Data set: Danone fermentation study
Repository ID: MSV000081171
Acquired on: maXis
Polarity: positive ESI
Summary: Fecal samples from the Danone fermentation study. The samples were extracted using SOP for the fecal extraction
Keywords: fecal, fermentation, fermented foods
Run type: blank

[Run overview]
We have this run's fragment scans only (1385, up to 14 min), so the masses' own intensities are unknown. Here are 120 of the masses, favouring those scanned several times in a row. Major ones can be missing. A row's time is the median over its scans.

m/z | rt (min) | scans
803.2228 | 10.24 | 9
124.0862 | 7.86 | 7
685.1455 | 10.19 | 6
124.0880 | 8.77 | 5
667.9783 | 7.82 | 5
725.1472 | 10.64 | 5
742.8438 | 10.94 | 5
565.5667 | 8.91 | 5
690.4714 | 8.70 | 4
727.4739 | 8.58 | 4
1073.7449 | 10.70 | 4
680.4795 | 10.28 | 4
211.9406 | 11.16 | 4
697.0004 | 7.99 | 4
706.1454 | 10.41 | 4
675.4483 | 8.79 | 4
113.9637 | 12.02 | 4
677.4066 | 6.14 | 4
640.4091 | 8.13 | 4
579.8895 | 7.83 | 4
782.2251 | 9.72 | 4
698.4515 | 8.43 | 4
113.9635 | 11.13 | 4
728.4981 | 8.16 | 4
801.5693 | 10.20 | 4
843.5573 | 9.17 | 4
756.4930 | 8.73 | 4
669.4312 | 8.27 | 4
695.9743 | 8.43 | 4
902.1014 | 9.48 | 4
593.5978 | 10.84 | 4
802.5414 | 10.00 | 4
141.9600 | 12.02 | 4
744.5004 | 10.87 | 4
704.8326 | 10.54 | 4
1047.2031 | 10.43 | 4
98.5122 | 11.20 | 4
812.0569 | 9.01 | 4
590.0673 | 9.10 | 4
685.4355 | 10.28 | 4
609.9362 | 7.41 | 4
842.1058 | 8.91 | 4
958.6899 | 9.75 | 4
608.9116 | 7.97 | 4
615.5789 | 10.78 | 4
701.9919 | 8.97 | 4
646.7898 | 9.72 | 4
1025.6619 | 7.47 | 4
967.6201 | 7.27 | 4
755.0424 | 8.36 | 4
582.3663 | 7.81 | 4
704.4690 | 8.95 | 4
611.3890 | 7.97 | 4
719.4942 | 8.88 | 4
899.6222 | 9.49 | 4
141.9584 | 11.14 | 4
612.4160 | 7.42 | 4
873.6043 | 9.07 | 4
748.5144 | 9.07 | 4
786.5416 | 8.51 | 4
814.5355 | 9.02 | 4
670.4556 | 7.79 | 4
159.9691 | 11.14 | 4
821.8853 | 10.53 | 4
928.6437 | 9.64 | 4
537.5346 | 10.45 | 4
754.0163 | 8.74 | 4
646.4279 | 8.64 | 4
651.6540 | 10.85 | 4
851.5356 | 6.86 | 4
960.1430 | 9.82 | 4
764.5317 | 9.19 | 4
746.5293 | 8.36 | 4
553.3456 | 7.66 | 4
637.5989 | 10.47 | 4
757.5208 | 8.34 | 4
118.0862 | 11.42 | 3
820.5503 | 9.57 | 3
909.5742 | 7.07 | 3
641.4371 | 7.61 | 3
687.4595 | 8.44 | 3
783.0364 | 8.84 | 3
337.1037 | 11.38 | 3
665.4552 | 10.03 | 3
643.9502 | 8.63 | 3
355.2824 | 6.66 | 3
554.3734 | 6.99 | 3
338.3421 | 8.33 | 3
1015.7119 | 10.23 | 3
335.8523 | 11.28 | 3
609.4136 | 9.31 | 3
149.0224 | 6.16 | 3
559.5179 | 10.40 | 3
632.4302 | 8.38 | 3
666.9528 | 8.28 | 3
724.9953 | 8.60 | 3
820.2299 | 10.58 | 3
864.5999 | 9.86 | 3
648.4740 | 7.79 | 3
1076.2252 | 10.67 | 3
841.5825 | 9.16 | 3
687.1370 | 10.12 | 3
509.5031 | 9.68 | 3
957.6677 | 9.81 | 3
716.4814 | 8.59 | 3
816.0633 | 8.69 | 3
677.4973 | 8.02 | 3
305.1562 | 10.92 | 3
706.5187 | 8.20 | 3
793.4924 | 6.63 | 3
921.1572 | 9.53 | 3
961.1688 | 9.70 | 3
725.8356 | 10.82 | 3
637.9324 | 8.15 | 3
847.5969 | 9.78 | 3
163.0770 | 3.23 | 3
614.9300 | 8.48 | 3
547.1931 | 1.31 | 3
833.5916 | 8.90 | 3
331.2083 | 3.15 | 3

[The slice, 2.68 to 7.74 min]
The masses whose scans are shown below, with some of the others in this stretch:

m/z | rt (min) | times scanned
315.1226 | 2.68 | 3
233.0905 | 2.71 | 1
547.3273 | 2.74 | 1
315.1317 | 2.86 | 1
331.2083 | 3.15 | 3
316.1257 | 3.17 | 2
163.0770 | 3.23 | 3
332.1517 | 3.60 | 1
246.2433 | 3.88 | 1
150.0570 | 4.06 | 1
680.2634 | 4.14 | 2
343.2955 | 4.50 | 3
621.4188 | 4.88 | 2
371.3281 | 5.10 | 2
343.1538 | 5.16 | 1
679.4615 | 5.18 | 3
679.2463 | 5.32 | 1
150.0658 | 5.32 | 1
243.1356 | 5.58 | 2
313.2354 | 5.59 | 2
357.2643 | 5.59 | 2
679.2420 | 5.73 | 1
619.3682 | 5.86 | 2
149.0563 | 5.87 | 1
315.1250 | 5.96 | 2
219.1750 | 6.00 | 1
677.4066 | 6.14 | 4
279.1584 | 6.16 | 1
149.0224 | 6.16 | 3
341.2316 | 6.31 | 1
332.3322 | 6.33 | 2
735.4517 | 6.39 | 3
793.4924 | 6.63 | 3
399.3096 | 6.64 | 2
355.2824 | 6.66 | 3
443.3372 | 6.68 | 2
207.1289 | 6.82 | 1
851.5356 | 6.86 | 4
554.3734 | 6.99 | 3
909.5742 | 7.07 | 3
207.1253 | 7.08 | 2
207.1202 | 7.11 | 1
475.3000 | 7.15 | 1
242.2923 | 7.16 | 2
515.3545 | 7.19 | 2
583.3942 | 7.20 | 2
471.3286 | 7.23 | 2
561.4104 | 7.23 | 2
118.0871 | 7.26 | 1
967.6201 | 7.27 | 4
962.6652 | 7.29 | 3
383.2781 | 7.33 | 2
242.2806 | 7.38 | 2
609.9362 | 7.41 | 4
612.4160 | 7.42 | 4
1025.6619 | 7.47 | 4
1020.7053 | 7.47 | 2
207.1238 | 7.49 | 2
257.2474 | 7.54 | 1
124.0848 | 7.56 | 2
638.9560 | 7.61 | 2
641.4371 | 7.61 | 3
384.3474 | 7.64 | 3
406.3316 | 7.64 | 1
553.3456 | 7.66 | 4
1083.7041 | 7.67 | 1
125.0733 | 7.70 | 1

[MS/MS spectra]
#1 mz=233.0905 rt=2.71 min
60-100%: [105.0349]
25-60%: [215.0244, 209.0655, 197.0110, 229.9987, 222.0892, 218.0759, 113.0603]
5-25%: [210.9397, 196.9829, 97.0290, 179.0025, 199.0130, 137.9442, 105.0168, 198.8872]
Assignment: Small ions: 113.0603 C6H9O2+, 97.0290 C5H5O2+.

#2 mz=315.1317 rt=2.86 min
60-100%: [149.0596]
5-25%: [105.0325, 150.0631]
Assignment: Candidate ion formulas, none certain: C10H24N2O7P+, score 0.12.

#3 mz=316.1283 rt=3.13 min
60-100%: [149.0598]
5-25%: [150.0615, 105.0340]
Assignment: Candidate ion formulas, none certain: C16H18N3O4+, score 0.25.

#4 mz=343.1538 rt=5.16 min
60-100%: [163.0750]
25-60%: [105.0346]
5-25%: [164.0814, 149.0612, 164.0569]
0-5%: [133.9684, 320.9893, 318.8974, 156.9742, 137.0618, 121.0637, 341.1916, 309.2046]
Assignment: Tentatively Di(propylene glycol) dibenzoate, CC(COCC(C)OC(=O)c1ccccc1)OC(=O)c1ccccc1 (C20H22O5, [M+H]+). Confidence 0.64. Likely class: Benzene and substituted derivatives. This scan alone may not settle the call.
Peaks: 163.0750: C10H11O2+
Structure candidates for C20H22O5 [M+H]+, most likely first: 0.64 Di(propylene glycol) dibenzoate, CC(COCC(C)OC(=O)c1ccccc1)OC(=O)c1ccccc1; 0.08 2-(2-benzoyloxypropoxy)propyl benzoate, CC(COC(=O)c1ccccc1)OCC(C)OC(=O)c1ccccc1; 0.07 3-(3-benzoyloxypropoxy)propyl benzoate, O=C(OCCCOCCCOC(=O)c1ccccc1)c1ccccc1; 0.07 2-(1-benzoyloxypropan-2-yloxy)propyl benzoate, CC(COC(=O)c1ccccc1)OC(C)COC(=O)c1ccccc1; 0.14 other

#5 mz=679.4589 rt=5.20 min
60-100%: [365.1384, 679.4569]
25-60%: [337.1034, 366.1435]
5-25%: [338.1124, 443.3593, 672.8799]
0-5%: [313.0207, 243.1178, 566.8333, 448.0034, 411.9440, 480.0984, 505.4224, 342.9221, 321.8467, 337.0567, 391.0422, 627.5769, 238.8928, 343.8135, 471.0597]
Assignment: Best ion formula, uncertain: C33H68NaO12+. Another ion of the same compound would help confirm this.

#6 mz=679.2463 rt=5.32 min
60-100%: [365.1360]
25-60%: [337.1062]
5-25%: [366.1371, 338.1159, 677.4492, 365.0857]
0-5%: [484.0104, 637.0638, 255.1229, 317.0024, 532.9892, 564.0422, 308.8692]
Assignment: Candidate ion formulas, none certain: C33H40N2NaO12+, score 0.12.

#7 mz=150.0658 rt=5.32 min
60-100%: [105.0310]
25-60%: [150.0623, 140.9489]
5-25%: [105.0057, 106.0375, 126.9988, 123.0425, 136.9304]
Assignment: Best ion formula, uncertain: C7H8N3O+. This scan alone may not settle the call.

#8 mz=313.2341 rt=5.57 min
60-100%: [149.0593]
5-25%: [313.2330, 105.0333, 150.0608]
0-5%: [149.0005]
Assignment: Best ion formula, uncertain: C16H34NaO4+. Another ion of the same compound would help confirm this.

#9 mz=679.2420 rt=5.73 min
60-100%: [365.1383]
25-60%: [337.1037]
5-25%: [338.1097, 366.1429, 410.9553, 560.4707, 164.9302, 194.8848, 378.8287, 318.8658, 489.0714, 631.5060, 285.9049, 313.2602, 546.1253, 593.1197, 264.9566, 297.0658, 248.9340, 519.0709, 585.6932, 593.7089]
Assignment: Best ion formula, uncertain: C35H35N8O5S+. Confidence 0.56.
Peaks: 489.0714: C21H13N8O5S+
Structure candidates for C35H34N8O5S [M+H]+, most likely first: 0.19 [C-]#[N+]C(=Cc1cc2c(s1)-c1ccc(N(C)CCOC(=O)NCc3ccc(COc4nc(N)nc5nc[nH]c45)cc3)cc1C2(C)C)C(=O)OC; 0.06 COC(=O)C(C#N)=Cc1cc2c(s1)-c1ccc(N(C)CCOC(=O)NCc3ccc(COc4nc(N)nc5nc[nH]c45)cc3)cc1C2(C)C; 0.75 other

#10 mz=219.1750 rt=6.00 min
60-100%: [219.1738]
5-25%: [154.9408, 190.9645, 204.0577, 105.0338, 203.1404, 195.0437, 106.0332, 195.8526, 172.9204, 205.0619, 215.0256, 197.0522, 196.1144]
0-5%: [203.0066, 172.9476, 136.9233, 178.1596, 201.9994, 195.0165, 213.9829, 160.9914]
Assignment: Best ion formula, uncertain: C15H23O+. This scan alone may not settle the call.

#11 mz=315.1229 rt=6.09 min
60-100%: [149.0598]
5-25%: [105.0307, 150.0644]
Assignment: Likely Diethylene glycol dibenzoate, O=C(OCCOCCOC(=O)c1ccccc1)c1ccccc1 (C18H18O5, [M+H]+). This scan alone may not settle the call. Confidence 0.83.
Peaks: 149.0598: C9H9O2+
Structure candidates for C18H18O5 [M+H]+, most likely first: 0.83 Diethylene glycol dibenzoate, O=C(OCCOCCOC(=O)c1ccccc1)c1ccccc1; 0.17 other

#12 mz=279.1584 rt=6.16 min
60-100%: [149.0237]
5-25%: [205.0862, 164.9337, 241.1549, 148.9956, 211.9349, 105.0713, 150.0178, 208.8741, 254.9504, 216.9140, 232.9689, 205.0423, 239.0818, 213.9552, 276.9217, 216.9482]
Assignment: [M+H]+ of C16H22O4; a weak lead is Dibutyl phthalate, CCCCOC(=O)c1ccccc1C(=O)OCCCC or something close to it. Confidence 0.57. Likely class: Benzene and substituted derivatives.
Peaks: 149.0237: C8H5O3+; 205.0862: C12H13O3+
Structure candidates for C16H22O4 [M+H]+, most likely first: 0.33 Dibutyl phthalate, CCCCOC(=O)c1ccccc1C(=O)OCCCC; 0.11 Butyl isobutyl phthalate, CCCCOC(=O)c1ccccc1C(=O)OCC(C)C; 0.04 Diisobutyl phthalate, CC(C)COC(=O)c1ccccc1C(=O)OCC(C)C; 0.52 other

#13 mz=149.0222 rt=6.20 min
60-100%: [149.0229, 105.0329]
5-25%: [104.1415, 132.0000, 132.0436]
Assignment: Best ion formula, uncertain: C8H5O3+. This scan alone may not settle the call. Confidence 0.87.
Peaks: 105.0329: C7H5O+; 149.0229: C8H5O3+ precursor

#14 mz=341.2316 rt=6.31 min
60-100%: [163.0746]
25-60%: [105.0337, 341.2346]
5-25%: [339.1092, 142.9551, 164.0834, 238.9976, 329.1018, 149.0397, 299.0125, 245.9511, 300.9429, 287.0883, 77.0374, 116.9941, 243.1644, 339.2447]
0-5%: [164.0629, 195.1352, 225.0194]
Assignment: Candidate ion formulas, none certain: C19H33O5+, score 0.18.

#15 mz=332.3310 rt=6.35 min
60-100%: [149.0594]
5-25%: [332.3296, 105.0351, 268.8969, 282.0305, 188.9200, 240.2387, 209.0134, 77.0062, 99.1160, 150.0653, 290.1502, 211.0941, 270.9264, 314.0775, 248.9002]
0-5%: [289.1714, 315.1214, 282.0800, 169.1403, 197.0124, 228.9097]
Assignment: Composition C23H42N+; not identified further. This scan alone may not settle the call. Much of the strong signal is not assigned to this ion.

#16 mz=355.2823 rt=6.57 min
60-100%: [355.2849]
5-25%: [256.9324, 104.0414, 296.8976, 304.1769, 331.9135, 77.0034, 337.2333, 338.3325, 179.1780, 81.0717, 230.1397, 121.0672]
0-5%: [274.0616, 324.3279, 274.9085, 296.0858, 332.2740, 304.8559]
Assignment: Best ion formula, uncertain: C21H39O4+. This scan alone may not settle the call.

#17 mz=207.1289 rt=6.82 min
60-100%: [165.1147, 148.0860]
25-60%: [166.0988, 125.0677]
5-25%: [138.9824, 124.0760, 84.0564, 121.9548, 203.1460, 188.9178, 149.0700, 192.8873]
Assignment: No annotation.

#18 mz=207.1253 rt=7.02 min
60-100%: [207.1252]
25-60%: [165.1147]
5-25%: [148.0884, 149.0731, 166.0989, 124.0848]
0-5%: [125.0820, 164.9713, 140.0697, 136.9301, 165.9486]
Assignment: C10H15N4O+; most likely C10H14N4O as [M+H]+. No structure assigned.

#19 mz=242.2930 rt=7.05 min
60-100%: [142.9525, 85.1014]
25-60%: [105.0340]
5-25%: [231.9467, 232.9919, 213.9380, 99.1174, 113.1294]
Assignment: Unknown.

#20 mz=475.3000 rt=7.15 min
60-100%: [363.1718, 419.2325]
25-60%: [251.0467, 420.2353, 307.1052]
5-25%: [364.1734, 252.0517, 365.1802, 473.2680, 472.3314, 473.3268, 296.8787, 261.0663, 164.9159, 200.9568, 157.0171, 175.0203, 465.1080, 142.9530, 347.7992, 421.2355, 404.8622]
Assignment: Composition C28H44O4P+; not identified further. This scan alone may not settle the call. Confidence 0.91.
Peaks: 142.9530: C4O4P+; 251.0467: C12H12O4P+; 261.0663: C14H14O3P+; 363.1718: C20H28O4P+; 419.2325: C24H36O4P+
Structure candidates for C28H43O4P [M+H]+, most likely first: 0.15 CC(C)(C)CC(C)(C)c1ccc(OP(=O)(O)Oc2ccc(C(C)(C)CC(C)(C)C)cc2)cc1; 0.05 bis(2,4-ditert-butylphenyl) hydrogen phosphate, CC(C)(C)c1ccc(OP(=O)(O)Oc2ccc(C(C)(C)C)cc2C(C)(C)C)c(C(C)(C)C)c1; 0.03 hexadecyl diphenyl phosphate, CCCCCCCCCCCCCCCCOP(=O)(Oc1ccccc1)Oc1ccccc1; 0.77 other

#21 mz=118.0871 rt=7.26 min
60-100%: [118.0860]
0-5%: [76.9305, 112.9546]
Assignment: Best ion formula, uncertain: C5H12NO2+.

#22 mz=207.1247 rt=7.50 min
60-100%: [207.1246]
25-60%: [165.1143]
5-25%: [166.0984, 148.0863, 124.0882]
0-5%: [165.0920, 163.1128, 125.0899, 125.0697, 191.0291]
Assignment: Composition C10H15N4O+; not identified further.

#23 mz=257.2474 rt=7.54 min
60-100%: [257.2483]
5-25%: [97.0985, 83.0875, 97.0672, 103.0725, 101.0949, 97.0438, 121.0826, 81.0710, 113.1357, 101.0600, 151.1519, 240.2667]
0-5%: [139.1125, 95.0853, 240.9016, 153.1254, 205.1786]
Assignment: C16H33O2+; most likely C16H32O2 as [M+H]+. No structure assigned.

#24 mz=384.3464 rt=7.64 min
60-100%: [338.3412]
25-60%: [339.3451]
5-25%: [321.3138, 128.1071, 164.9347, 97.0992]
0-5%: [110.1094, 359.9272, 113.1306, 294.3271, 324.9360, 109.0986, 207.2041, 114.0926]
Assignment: Composition C23H46NO3+; not identified further. Confidence 0.98. Likely class: Carboxylic acids and derivatives.
Peaks: 128.1071: C7H14NO+; 321.3138: C22H41O+; 338.3412: C22H44NO+

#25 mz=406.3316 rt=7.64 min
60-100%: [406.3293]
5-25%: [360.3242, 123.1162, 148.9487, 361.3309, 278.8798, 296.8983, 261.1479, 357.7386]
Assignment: Composition C23H45NNaO3+; not identified further. Another ion of the same compound would help confirm this. Confidence 0.94.
Peaks: 123.1162: C9H15+; 360.3242: C22H43NNaO+; 406.3293: C23H45NNaO3+ precursor

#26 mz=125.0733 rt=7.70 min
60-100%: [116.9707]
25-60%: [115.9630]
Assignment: Reads as inorganic or metal-containing ion. Confidence 0.80.

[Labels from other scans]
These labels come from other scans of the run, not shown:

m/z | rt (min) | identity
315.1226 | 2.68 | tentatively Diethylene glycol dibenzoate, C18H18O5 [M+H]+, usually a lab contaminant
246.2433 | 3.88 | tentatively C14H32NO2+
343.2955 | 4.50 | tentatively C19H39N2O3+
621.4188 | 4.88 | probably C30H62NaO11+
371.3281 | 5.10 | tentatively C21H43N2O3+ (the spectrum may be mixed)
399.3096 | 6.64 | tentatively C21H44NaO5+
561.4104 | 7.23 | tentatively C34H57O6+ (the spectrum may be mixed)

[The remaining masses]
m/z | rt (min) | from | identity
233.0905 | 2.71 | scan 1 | unknown
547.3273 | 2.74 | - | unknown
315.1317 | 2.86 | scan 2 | unknown
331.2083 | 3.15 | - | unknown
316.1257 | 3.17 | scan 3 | unknown
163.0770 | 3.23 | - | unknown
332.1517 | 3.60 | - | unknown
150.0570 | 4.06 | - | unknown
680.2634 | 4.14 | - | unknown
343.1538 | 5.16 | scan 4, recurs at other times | tentatively Di(propylene glycol) dibenzoate, C20H22O5 [M+H]+, usually a lab contaminant (perhaps background, or a peak's tail)
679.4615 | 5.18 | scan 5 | tentatively C33H68NaO12+
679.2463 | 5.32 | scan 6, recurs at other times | unknown (perhaps background, or a peak's tail)
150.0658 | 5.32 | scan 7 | tentatively C7H8N3O+
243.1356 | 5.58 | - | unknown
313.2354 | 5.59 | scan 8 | tentatively C16H34NaO4+
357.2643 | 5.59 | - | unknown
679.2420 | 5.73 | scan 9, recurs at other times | tentatively C35H35N8O5S+ (perhaps background, or a peak's tail)
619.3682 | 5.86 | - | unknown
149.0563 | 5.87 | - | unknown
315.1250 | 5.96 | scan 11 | likely Diethylene glycol dibenzoate, C18H18O5 [M+H]+, usually a lab contaminant
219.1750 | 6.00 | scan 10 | tentatively C15H23O+
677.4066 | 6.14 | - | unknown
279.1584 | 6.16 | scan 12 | tentatively Dibutyl phthalate or an isomer, C16H22O4 [M+H]+, usually a lab contaminant
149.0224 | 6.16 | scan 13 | tentatively C8H5O3+
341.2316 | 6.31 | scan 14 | unknown
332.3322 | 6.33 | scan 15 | probably C23H42N+ (the spectrum may be mixed)
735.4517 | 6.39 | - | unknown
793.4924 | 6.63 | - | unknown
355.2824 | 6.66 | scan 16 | tentatively C21H39O4+
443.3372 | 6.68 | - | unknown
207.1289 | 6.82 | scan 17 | unknown
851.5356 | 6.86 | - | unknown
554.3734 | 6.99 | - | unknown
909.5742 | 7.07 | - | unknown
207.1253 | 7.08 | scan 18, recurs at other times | probably C10H14N4O [M+H]+ (perhaps background, or a peak's tail)
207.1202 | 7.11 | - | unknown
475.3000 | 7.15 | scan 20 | probably C28H44O4P+
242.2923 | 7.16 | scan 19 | unknown
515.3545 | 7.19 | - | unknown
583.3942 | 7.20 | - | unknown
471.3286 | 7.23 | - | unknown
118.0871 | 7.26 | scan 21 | tentatively C5H12NO2+
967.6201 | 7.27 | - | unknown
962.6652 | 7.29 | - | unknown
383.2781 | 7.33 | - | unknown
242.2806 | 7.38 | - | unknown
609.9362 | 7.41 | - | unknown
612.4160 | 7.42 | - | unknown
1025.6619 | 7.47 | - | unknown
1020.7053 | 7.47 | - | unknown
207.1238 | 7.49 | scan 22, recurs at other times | probably C10H15N4O+ (perhaps background, or a peak's tail)
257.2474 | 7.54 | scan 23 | probably C16H32O2 [M+H]+
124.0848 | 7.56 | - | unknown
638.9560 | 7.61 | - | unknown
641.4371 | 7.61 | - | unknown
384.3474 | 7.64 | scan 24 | C23H46NO3+
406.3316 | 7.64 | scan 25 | probably C23H45NNaO3+
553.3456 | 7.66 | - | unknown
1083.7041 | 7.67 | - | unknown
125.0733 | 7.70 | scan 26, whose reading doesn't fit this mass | unknown